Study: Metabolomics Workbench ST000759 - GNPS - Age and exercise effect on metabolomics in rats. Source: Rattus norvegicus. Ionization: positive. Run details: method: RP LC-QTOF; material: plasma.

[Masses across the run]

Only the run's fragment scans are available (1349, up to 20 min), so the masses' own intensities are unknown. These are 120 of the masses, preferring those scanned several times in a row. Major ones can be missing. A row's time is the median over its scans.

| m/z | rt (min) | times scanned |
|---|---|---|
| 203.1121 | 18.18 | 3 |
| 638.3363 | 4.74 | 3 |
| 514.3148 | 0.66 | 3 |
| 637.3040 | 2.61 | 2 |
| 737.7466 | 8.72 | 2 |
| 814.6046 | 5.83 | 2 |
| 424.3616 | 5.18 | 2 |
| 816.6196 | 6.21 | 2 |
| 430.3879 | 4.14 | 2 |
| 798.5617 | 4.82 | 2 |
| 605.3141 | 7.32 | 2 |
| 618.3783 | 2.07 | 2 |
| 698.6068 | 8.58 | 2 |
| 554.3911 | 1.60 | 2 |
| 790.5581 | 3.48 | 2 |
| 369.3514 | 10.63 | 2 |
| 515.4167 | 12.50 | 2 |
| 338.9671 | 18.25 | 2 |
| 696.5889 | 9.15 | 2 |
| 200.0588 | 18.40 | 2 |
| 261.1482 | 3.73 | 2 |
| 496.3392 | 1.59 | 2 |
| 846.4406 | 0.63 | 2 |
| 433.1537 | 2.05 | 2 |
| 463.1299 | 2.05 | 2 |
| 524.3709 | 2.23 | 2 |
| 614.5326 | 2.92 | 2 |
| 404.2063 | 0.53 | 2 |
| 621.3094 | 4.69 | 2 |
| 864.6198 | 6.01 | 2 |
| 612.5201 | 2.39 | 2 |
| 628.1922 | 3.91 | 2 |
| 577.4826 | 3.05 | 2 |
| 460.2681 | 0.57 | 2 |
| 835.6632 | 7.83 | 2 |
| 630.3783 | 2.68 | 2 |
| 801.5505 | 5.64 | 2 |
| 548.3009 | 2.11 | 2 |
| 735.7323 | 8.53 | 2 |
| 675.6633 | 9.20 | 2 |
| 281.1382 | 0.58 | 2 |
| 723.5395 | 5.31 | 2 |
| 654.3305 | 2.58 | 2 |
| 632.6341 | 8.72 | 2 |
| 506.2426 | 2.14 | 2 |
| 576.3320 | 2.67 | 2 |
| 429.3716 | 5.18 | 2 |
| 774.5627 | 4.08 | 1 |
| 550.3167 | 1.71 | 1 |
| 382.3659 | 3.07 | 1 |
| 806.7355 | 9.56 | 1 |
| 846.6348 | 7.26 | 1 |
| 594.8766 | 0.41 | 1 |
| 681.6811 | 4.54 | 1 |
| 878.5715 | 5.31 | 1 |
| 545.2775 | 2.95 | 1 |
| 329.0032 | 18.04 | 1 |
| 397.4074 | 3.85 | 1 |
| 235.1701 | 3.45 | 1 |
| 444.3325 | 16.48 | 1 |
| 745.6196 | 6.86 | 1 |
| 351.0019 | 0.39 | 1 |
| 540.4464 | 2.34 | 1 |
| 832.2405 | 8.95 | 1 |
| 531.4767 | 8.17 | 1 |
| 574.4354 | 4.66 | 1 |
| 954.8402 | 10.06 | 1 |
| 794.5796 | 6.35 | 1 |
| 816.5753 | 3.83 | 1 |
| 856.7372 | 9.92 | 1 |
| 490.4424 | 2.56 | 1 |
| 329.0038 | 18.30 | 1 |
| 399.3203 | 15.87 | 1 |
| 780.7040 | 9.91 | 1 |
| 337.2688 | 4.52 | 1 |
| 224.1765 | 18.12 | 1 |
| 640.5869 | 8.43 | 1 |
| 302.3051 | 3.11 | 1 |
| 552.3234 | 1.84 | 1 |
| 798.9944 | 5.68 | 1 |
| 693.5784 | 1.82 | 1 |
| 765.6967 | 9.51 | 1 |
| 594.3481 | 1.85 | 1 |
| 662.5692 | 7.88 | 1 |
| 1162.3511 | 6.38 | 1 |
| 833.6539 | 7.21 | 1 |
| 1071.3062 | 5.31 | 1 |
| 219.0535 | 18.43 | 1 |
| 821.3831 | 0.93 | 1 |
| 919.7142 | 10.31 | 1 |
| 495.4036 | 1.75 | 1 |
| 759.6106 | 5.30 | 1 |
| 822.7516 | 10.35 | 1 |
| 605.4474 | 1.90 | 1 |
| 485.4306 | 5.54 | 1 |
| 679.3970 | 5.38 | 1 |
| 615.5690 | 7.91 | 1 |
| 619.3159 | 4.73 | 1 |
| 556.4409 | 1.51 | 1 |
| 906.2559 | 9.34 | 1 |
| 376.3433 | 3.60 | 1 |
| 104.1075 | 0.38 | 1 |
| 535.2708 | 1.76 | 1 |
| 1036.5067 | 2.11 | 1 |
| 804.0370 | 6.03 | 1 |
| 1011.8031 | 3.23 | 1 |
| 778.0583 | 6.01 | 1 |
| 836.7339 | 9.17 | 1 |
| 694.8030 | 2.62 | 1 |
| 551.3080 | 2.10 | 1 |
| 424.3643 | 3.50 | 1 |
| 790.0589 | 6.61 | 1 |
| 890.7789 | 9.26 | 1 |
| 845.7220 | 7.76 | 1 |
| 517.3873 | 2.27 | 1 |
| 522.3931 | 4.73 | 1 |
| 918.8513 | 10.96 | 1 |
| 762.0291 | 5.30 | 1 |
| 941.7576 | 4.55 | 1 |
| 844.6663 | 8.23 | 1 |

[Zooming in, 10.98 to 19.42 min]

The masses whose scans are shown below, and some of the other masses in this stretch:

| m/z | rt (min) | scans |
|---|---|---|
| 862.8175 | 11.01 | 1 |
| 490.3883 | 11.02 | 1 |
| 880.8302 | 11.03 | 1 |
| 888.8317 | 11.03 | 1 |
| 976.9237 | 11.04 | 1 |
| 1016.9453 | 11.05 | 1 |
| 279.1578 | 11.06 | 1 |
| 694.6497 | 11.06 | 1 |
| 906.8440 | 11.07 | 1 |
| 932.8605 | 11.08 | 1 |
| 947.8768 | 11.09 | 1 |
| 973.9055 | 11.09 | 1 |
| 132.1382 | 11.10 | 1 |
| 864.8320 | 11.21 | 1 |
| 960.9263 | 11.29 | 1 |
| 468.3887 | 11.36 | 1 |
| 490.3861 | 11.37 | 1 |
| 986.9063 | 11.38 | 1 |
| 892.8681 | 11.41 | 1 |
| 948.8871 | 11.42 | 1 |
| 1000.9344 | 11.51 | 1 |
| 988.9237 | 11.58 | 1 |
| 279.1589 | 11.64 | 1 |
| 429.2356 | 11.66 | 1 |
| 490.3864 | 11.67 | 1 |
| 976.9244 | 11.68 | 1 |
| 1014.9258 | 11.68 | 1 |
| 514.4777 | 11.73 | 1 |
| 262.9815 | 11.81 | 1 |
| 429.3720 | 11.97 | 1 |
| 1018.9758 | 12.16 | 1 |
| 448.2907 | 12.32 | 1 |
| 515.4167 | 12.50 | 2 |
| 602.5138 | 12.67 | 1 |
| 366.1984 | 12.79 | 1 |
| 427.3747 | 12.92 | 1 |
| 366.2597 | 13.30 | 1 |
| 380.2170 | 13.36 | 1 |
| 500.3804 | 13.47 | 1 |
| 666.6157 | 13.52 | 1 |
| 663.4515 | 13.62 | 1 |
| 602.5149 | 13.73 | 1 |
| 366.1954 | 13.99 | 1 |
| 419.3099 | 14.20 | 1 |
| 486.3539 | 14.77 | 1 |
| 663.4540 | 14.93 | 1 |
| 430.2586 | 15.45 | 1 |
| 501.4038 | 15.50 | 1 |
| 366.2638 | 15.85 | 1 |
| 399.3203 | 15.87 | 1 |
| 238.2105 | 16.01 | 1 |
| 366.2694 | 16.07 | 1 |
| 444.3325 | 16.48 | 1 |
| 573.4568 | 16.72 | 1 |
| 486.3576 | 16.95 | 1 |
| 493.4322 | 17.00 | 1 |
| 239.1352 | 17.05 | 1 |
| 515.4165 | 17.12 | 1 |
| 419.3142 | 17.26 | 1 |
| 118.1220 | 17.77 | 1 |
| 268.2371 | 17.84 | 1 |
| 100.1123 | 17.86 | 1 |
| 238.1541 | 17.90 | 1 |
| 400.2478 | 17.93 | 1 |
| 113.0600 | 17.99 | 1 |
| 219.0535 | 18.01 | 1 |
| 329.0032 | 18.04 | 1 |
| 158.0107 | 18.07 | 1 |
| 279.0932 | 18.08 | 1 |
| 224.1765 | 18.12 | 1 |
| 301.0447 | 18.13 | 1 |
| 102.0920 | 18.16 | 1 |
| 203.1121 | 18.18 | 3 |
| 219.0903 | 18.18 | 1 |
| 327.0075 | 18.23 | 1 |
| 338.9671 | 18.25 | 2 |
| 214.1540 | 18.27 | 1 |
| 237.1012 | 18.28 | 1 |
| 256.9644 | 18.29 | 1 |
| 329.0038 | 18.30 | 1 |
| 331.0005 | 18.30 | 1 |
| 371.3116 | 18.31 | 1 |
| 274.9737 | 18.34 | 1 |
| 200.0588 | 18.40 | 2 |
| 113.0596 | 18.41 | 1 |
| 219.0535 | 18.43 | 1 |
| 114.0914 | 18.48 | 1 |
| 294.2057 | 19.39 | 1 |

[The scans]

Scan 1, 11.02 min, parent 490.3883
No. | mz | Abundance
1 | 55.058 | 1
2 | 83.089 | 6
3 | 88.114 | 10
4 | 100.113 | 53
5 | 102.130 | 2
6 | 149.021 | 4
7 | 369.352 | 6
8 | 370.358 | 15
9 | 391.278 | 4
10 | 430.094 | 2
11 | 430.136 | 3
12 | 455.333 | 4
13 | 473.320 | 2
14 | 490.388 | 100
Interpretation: Ion C30H52NO4+, likely [M+H]+ of C30H51NO4; structure open. A better scan would help confirm this.
Peak assignments:
490.388 = C30H52NO4+ precursor
370.358 = C27H46+•
369.352 = C27H45+
100.113 = C6H14N+

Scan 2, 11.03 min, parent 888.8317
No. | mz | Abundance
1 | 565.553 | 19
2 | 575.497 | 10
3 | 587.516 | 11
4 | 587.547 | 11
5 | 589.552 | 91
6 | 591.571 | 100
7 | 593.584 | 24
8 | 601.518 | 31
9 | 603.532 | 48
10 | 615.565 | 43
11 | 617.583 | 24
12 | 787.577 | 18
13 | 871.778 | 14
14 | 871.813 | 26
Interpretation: Best ion formula, uncertain: C57H110NO5+. Another ion of the same compound would help confirm this.

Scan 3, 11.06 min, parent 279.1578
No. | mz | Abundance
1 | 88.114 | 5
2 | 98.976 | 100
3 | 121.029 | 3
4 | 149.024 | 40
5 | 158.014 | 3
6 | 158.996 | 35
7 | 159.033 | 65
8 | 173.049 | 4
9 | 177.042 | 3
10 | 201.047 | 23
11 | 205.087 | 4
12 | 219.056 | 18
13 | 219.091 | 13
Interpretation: Likely calcium adduct ion: CaC10H27N2O4+.

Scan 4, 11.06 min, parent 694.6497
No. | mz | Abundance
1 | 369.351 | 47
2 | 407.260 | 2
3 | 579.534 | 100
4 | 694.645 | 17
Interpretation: The ion is C47H84NO2+. A better scan would help confirm this.

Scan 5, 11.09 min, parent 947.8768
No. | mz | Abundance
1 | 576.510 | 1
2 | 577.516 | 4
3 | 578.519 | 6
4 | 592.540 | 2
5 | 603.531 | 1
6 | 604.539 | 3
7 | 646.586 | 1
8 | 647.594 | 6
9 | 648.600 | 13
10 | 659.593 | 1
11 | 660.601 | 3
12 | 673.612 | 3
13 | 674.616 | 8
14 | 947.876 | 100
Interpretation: Best ion formula, uncertain: C60H116NO6+. The selected precursor is its M+1 isotope peak.

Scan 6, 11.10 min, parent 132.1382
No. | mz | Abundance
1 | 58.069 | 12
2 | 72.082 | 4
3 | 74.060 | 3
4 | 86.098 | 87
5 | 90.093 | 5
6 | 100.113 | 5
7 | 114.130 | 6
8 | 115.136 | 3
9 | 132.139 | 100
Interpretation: Ion C7H18NO+, likely [M+H]+ of C7H17NO; structure open.
Peak assignments:
132.139 = C7H18NO+ precursor
100.113 = C6H14N+ (loss of CH4O)
90.093 = C4H12NO+ (loss of C3H6)
86.098 = C5H12N+ (loss of C2H6O)
72.082 = C4H10N+ (loss of C3H8O)

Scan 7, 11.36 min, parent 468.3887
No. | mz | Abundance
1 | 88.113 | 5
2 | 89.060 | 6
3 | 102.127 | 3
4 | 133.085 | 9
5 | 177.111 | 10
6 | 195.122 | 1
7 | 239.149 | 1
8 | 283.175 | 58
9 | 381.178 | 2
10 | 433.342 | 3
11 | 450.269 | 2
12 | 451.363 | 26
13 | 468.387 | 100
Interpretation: Losses from the precursor: NH3 to 451.363. Fragments with one fitting formula: 89.060 C4H9O2+, 88.113 C5H14N+. No formula scored well. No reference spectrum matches.

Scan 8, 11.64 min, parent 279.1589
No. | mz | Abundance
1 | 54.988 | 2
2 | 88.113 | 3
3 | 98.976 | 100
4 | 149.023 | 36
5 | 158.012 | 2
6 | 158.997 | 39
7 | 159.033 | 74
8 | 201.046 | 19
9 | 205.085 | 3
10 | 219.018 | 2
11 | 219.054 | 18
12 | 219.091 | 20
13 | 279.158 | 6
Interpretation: Likely calcium adduct ion: CaC10H27N2O4+.

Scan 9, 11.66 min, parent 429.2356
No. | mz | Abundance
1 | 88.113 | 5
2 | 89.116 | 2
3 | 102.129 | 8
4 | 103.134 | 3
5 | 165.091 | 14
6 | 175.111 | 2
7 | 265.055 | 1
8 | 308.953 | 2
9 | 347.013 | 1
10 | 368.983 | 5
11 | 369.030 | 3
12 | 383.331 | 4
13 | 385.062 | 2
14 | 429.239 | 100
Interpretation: Fragments with one fitting formula: 88.113 C5H14N+. No formula scored well. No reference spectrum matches.

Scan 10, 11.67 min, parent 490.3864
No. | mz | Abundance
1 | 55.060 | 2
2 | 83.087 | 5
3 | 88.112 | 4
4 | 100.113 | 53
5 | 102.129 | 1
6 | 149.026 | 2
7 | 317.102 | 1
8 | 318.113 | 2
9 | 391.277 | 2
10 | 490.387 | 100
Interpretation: Fragments with one fitting formula: 100.113 C6H14N+, 88.112 C5H14N+. Candidate ion formulas, none certain: C30H52NO4+, score 0.36. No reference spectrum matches.

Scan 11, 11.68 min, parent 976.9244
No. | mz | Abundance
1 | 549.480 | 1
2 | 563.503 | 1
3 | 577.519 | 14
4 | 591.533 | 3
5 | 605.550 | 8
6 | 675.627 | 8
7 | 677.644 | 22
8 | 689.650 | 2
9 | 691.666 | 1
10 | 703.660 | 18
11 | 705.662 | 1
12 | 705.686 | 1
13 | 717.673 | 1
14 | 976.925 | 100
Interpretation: Level 3: TG 59:1 | C62H118O6 | [M+NH4]+.
Peak assignments:
976.925 = C62H122NO6+ precursor
703.660 = C46H87O4+
691.666 = C45H87O4+
689.650 = C45H85O4+
677.644 = C44H85O4+
675.627 = C44H83O4+
605.550 = C39H73O4+
591.533 = C38H71O4+
577.519 = C37H69O4+
563.503 = C36H67O4+

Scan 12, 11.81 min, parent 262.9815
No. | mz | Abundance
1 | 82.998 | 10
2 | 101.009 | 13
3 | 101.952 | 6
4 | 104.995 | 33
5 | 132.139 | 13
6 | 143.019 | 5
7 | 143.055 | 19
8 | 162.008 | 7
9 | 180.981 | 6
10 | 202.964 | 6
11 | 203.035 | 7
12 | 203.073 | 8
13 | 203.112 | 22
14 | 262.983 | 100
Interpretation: No formula scored well. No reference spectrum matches.

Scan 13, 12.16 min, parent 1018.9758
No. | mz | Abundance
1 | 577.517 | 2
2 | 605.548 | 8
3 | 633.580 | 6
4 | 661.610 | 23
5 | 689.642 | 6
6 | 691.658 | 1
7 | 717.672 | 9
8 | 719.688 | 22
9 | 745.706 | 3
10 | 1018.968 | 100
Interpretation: triacylglycerol; TG 62:1; C65H124O6; [M+NH4]+.
Peak assignments:
1018.968 = C65H128NO6+ precursor
745.706 = C49H93O4+
689.642 = C45H85O4+
633.580 = C41H77O4+
605.548 = C39H73O4+

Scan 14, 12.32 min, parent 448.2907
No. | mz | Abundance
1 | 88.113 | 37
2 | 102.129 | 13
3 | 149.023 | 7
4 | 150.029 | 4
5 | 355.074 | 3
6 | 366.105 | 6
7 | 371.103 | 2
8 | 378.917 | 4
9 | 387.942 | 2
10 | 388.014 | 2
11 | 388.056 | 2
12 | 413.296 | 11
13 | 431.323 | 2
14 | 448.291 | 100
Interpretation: Fragments with one fitting formula: 102.129 C6H16N+, 88.113 C5H14N+. Candidate ion formulas, none certain: C22H42NO8+, score 0.10. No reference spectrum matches.

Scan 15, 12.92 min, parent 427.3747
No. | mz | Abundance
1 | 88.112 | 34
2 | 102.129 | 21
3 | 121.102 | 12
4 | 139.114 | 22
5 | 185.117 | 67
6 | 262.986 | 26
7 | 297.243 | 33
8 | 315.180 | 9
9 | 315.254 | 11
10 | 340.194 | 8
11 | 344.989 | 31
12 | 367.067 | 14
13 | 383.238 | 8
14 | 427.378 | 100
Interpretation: Best ion formula, uncertain: C26H51O4+. A better scan would help confirm this.

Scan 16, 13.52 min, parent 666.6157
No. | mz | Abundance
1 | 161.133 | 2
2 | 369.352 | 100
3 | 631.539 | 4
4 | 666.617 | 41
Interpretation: Lipid: CE 18:2 (C45H76O2, [M+NH4]+).
Peak assignments:
666.617 = C45H80NO2+ precursor
369.352 = C27H45+

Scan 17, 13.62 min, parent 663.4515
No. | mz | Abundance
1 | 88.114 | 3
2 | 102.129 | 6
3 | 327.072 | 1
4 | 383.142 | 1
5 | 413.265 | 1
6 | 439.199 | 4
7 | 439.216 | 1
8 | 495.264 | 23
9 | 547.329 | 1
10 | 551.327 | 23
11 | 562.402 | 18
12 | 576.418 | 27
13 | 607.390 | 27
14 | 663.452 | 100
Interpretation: Best ion formula, uncertain: C42H64O4P+. This spectrum alone may not be enough to confirm it.

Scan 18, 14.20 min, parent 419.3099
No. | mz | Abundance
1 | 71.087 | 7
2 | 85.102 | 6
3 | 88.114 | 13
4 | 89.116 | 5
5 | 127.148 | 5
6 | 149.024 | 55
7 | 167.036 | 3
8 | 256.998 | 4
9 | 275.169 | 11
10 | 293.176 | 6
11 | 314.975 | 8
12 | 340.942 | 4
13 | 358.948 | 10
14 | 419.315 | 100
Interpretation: Fragments with one fitting formula: 127.148 C9H19+, 85.102 C6H13+. No formula scored well. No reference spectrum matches.

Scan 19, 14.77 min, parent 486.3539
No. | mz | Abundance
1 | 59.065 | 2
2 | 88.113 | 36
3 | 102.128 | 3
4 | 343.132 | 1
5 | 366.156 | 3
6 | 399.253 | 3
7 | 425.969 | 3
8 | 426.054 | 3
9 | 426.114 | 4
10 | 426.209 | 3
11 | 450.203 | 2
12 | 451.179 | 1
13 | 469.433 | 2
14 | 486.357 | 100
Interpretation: Fragments with one fitting formula: 102.128 C6H16N+, 88.113 C5H14N+. No formula scored well. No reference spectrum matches.

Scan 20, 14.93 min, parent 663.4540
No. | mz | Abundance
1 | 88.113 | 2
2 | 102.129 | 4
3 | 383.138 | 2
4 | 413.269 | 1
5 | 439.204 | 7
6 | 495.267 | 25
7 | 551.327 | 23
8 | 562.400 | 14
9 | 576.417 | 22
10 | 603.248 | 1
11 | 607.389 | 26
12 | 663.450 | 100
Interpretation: Fragments with one fitting formula: 102.129 C6H16N+, 88.113 C5H14N+. No formula scored well. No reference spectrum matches.

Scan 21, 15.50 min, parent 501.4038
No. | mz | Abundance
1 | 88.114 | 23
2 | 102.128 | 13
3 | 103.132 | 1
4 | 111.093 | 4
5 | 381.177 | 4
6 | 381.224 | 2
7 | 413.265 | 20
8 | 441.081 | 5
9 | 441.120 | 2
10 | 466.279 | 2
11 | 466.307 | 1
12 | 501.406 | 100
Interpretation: Fragments with one fitting formula: 111.093 C6H11N2+, 102.128 C6H16N+. No formula scored well. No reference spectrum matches.

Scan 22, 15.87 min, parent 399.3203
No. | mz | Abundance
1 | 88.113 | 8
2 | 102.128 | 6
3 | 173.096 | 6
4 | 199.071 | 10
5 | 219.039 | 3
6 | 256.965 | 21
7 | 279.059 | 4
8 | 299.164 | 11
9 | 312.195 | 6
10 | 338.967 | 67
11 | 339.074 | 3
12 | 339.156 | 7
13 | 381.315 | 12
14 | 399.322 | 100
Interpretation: Fragments with one fitting formula: 102.128 C6H16N+, 88.113 C5H14N+. No formula scored well. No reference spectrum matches.

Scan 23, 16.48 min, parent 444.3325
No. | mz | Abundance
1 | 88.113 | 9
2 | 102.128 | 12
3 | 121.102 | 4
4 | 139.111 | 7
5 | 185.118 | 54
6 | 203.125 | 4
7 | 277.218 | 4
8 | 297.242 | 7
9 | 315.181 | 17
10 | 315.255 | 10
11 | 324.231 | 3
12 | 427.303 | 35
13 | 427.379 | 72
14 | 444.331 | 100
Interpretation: Fragments with one fitting formula: 121.102 C9H13+, 102.128 C6H16N+, 88.113 C5H14N+. No formula scored well. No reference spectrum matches.

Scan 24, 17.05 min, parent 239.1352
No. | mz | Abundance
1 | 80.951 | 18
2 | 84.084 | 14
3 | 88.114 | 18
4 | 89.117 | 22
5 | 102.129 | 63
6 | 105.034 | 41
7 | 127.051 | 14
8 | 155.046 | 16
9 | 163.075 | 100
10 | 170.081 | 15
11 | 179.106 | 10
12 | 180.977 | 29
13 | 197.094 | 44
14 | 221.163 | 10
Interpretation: No formula scored well. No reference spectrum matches.

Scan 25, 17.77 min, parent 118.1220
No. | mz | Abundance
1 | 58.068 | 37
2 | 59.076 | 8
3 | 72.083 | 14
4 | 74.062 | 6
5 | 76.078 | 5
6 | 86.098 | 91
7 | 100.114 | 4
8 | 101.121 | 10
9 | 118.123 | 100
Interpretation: Best ion formula, uncertain: C6H16NO+. Another ion of the same compound would help confirm this.

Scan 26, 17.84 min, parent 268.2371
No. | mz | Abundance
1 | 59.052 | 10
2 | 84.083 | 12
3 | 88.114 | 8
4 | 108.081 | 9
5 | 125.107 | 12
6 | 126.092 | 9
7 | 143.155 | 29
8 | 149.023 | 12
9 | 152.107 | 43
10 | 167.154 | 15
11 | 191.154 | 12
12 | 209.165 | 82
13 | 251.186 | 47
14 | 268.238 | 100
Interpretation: Losses from the precursor: C3H9N to 209.165. Fragments with one fitting formula: 143.155 C8H19N2+, 125.107 C7H13N2+, 108.081 C7H10N+. No formula scored well. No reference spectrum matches.

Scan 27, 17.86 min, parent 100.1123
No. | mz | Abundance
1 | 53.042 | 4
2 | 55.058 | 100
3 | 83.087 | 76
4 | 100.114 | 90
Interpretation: The ion is C6H14N+.

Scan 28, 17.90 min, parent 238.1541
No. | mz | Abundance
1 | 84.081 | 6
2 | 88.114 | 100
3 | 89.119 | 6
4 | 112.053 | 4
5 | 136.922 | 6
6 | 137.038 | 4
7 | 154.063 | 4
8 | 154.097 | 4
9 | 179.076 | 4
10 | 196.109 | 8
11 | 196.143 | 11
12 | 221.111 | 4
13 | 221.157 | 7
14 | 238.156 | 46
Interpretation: Best ion formula, uncertain: C12H20N3O2+. Another ion of the same compound would help confirm this. Much of the strong signal is not assigned to this ion.

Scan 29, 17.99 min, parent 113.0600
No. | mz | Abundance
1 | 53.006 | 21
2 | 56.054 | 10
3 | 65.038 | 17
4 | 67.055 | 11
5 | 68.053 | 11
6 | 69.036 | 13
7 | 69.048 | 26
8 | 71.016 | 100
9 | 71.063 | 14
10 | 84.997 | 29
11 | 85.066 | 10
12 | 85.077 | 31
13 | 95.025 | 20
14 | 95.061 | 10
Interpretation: Losses from the precursor: CH2O2 to 67.055. Fragments with one fitting formula: 85.066 C5H9O+, 67.055 C5H7+, 65.038 C5H5+. No formula scored well. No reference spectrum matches.

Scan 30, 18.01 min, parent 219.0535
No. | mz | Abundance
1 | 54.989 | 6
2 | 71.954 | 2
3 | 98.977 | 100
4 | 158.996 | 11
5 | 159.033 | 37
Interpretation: Likely metal adduct ion.

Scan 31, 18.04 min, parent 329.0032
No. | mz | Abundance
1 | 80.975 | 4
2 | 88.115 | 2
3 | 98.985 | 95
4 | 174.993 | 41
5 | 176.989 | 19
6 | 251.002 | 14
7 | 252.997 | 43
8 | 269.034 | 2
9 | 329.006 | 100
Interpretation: Best ion formula, uncertain: C9H19Cl3O4P+. The selected precursor is its M+2 isotope peak.

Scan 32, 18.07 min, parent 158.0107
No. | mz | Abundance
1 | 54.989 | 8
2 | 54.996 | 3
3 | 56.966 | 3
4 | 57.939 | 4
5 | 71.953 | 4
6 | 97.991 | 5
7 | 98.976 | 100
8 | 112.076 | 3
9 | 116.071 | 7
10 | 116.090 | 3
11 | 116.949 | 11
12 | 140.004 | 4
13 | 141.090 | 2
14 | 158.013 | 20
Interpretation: Likely inorganic or metal-containing ion.

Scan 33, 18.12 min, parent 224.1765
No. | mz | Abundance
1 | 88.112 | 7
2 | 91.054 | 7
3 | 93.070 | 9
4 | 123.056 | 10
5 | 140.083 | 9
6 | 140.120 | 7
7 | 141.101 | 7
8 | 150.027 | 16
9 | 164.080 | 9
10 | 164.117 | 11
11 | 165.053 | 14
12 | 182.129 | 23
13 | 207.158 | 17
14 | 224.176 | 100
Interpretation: Fragments with one fitting formula: 93.070 C7H9+, 91.054 C7H7+, 88.112 C5H14N+. Commonly read as 91.054 (benzyl or tropylium), though other structures fit. No formula scored well. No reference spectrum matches.

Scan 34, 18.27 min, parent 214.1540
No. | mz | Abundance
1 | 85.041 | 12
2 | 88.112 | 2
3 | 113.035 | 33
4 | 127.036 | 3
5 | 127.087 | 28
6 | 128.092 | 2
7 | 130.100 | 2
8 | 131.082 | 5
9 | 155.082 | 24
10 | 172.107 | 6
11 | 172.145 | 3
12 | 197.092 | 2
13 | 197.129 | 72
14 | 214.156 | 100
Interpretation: Best ion formula, uncertain: C10H20N3O2+.
Peak assignments:
214.156 = C10H20N3O2+ precursor
197.129 = C10H17N2O2+ (loss of NH3)
172.145 = C8H18N3O+ (loss of C2H2O)
155.082 = C7H11N2O2+ (loss of C3H9N)
131.082 = C5H11N2O2+ (loss of C5H9N)
127.087 = C6H11N2O+ (loss of C4H9NO)
113.035 = C4H5N2O2+

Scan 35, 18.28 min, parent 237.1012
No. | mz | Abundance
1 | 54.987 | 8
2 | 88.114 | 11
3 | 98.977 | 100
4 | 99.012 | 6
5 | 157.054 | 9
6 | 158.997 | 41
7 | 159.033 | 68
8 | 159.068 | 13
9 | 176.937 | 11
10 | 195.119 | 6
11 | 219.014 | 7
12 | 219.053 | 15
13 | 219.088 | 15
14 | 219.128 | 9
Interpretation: Likely metal adduct ion.

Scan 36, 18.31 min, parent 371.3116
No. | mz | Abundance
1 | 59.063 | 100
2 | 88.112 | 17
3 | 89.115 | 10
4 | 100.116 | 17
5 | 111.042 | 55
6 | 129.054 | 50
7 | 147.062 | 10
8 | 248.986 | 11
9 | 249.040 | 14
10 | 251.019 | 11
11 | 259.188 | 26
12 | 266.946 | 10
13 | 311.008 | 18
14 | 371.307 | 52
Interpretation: Fragments with one fitting formula: 88.112 C5H14N+. No formula scored well. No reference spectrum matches.

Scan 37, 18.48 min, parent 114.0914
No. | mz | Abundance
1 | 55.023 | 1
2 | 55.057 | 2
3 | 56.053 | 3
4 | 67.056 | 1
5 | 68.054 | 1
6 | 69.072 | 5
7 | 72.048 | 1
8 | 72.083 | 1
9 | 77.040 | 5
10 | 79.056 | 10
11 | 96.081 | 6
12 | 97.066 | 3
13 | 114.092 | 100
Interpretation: Best ion formula, uncertain: C6H12NO+. This spectrum alone may not be enough to confirm it.

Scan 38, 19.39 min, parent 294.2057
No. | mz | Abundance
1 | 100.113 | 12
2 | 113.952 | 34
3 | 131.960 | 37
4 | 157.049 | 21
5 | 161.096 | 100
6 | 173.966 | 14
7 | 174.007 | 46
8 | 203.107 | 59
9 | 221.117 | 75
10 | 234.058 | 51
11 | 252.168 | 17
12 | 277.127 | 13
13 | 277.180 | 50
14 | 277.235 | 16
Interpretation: Losses from the precursor: NH3 to 277.180. Candidate ion formulas, none certain: C17H28NO3+, score 0.52. Under C17H28NO3+: fragments: 277.180 C17H25O3+, 221.117 C13H17O3+, 161.096 C11H13O+, 100.113 C6H14N+. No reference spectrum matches.

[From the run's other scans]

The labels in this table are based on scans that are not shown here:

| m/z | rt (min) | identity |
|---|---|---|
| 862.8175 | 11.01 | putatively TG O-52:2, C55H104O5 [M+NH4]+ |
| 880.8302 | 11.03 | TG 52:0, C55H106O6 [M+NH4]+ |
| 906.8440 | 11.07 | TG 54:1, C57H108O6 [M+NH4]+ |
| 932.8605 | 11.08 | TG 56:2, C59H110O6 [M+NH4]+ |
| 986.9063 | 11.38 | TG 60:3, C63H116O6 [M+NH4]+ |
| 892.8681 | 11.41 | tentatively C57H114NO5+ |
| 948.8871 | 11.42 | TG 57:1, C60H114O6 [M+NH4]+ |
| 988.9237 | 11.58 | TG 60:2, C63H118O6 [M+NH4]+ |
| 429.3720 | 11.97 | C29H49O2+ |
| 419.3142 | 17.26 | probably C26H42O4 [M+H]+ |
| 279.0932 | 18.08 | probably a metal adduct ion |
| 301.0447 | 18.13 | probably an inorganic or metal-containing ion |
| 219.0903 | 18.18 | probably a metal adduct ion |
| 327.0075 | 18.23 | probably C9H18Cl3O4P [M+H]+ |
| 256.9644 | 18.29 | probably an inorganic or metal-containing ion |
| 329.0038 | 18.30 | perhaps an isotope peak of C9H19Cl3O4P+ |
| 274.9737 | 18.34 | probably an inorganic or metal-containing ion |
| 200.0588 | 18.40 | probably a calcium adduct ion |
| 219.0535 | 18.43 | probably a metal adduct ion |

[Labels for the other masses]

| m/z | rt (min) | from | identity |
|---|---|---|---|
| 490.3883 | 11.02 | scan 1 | probably C30H51NO4 [M+H]+ |
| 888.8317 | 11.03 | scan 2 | tentatively C57H110NO5+ |
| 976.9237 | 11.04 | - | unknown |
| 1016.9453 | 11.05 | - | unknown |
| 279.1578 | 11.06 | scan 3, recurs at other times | probably a calcium adduct ion (perhaps background, or a peak's tail) |
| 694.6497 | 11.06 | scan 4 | probably C47H84NO2+ |
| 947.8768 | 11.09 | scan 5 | perhaps an isotope peak of C60H116NO6+ |
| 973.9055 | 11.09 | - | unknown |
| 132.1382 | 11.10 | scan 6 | probably C7H17NO [M+H]+ |
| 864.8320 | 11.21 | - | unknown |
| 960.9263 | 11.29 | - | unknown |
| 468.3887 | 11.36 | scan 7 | unknown |
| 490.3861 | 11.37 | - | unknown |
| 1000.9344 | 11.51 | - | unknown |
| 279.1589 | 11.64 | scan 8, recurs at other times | probably a calcium adduct ion (perhaps background, or a peak's tail) |
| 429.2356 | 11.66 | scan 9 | unknown |
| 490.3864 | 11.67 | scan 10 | unknown |
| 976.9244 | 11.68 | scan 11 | TG 59:1, C62H118O6 [M+NH4]+ |
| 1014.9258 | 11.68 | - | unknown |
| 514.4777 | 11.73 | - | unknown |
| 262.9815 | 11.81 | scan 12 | unknown |
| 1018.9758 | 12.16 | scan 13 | TG 62:1, C65H124O6 [M+NH4]+ |
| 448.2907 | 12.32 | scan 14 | unknown |
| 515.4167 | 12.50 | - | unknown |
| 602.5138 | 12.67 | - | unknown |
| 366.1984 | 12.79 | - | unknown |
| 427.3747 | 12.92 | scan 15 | tentatively C26H51O4+ |
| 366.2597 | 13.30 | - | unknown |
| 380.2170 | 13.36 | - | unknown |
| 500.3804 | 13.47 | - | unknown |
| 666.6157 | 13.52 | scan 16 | CE 18:2, C45H76O2 [M+NH4]+ |
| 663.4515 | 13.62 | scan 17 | tentatively C42H64O4P+ |
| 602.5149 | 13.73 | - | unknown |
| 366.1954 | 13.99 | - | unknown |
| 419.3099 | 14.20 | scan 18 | unknown |
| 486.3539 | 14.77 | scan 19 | unknown |
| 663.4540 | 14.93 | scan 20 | unknown |
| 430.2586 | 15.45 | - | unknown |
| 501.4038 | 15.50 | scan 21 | unknown |
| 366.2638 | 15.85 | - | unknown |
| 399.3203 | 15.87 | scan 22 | unknown |
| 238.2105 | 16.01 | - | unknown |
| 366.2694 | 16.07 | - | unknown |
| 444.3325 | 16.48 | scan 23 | unknown |
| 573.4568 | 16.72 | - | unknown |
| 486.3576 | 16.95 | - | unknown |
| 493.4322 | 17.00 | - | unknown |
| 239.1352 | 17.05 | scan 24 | unknown |
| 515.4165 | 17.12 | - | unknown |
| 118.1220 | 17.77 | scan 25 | tentatively C6H16NO+ |
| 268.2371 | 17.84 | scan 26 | unknown |
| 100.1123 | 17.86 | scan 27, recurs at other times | probably C6H14N+ (perhaps background, or a peak's tail) |
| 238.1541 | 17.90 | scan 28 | tentatively C12H20N3O2+ (the spectrum may be mixed) |
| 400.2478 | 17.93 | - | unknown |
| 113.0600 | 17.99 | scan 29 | unknown |
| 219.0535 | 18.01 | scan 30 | probably a metal adduct ion |
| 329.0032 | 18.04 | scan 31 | perhaps an isotope peak of C9H19Cl3O4P+ |
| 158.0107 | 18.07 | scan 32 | probably an inorganic or metal-containing ion |
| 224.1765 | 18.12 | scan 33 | unknown |
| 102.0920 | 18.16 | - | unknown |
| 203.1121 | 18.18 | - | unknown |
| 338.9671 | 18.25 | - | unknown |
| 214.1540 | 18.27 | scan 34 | tentatively C10H20N3O2+ |
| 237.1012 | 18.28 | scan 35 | probably a metal adduct ion |
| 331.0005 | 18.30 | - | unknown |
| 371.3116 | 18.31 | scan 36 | unknown |
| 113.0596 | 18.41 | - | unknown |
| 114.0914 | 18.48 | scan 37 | tentatively C6H12NO+ |
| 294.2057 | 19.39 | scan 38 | unknown |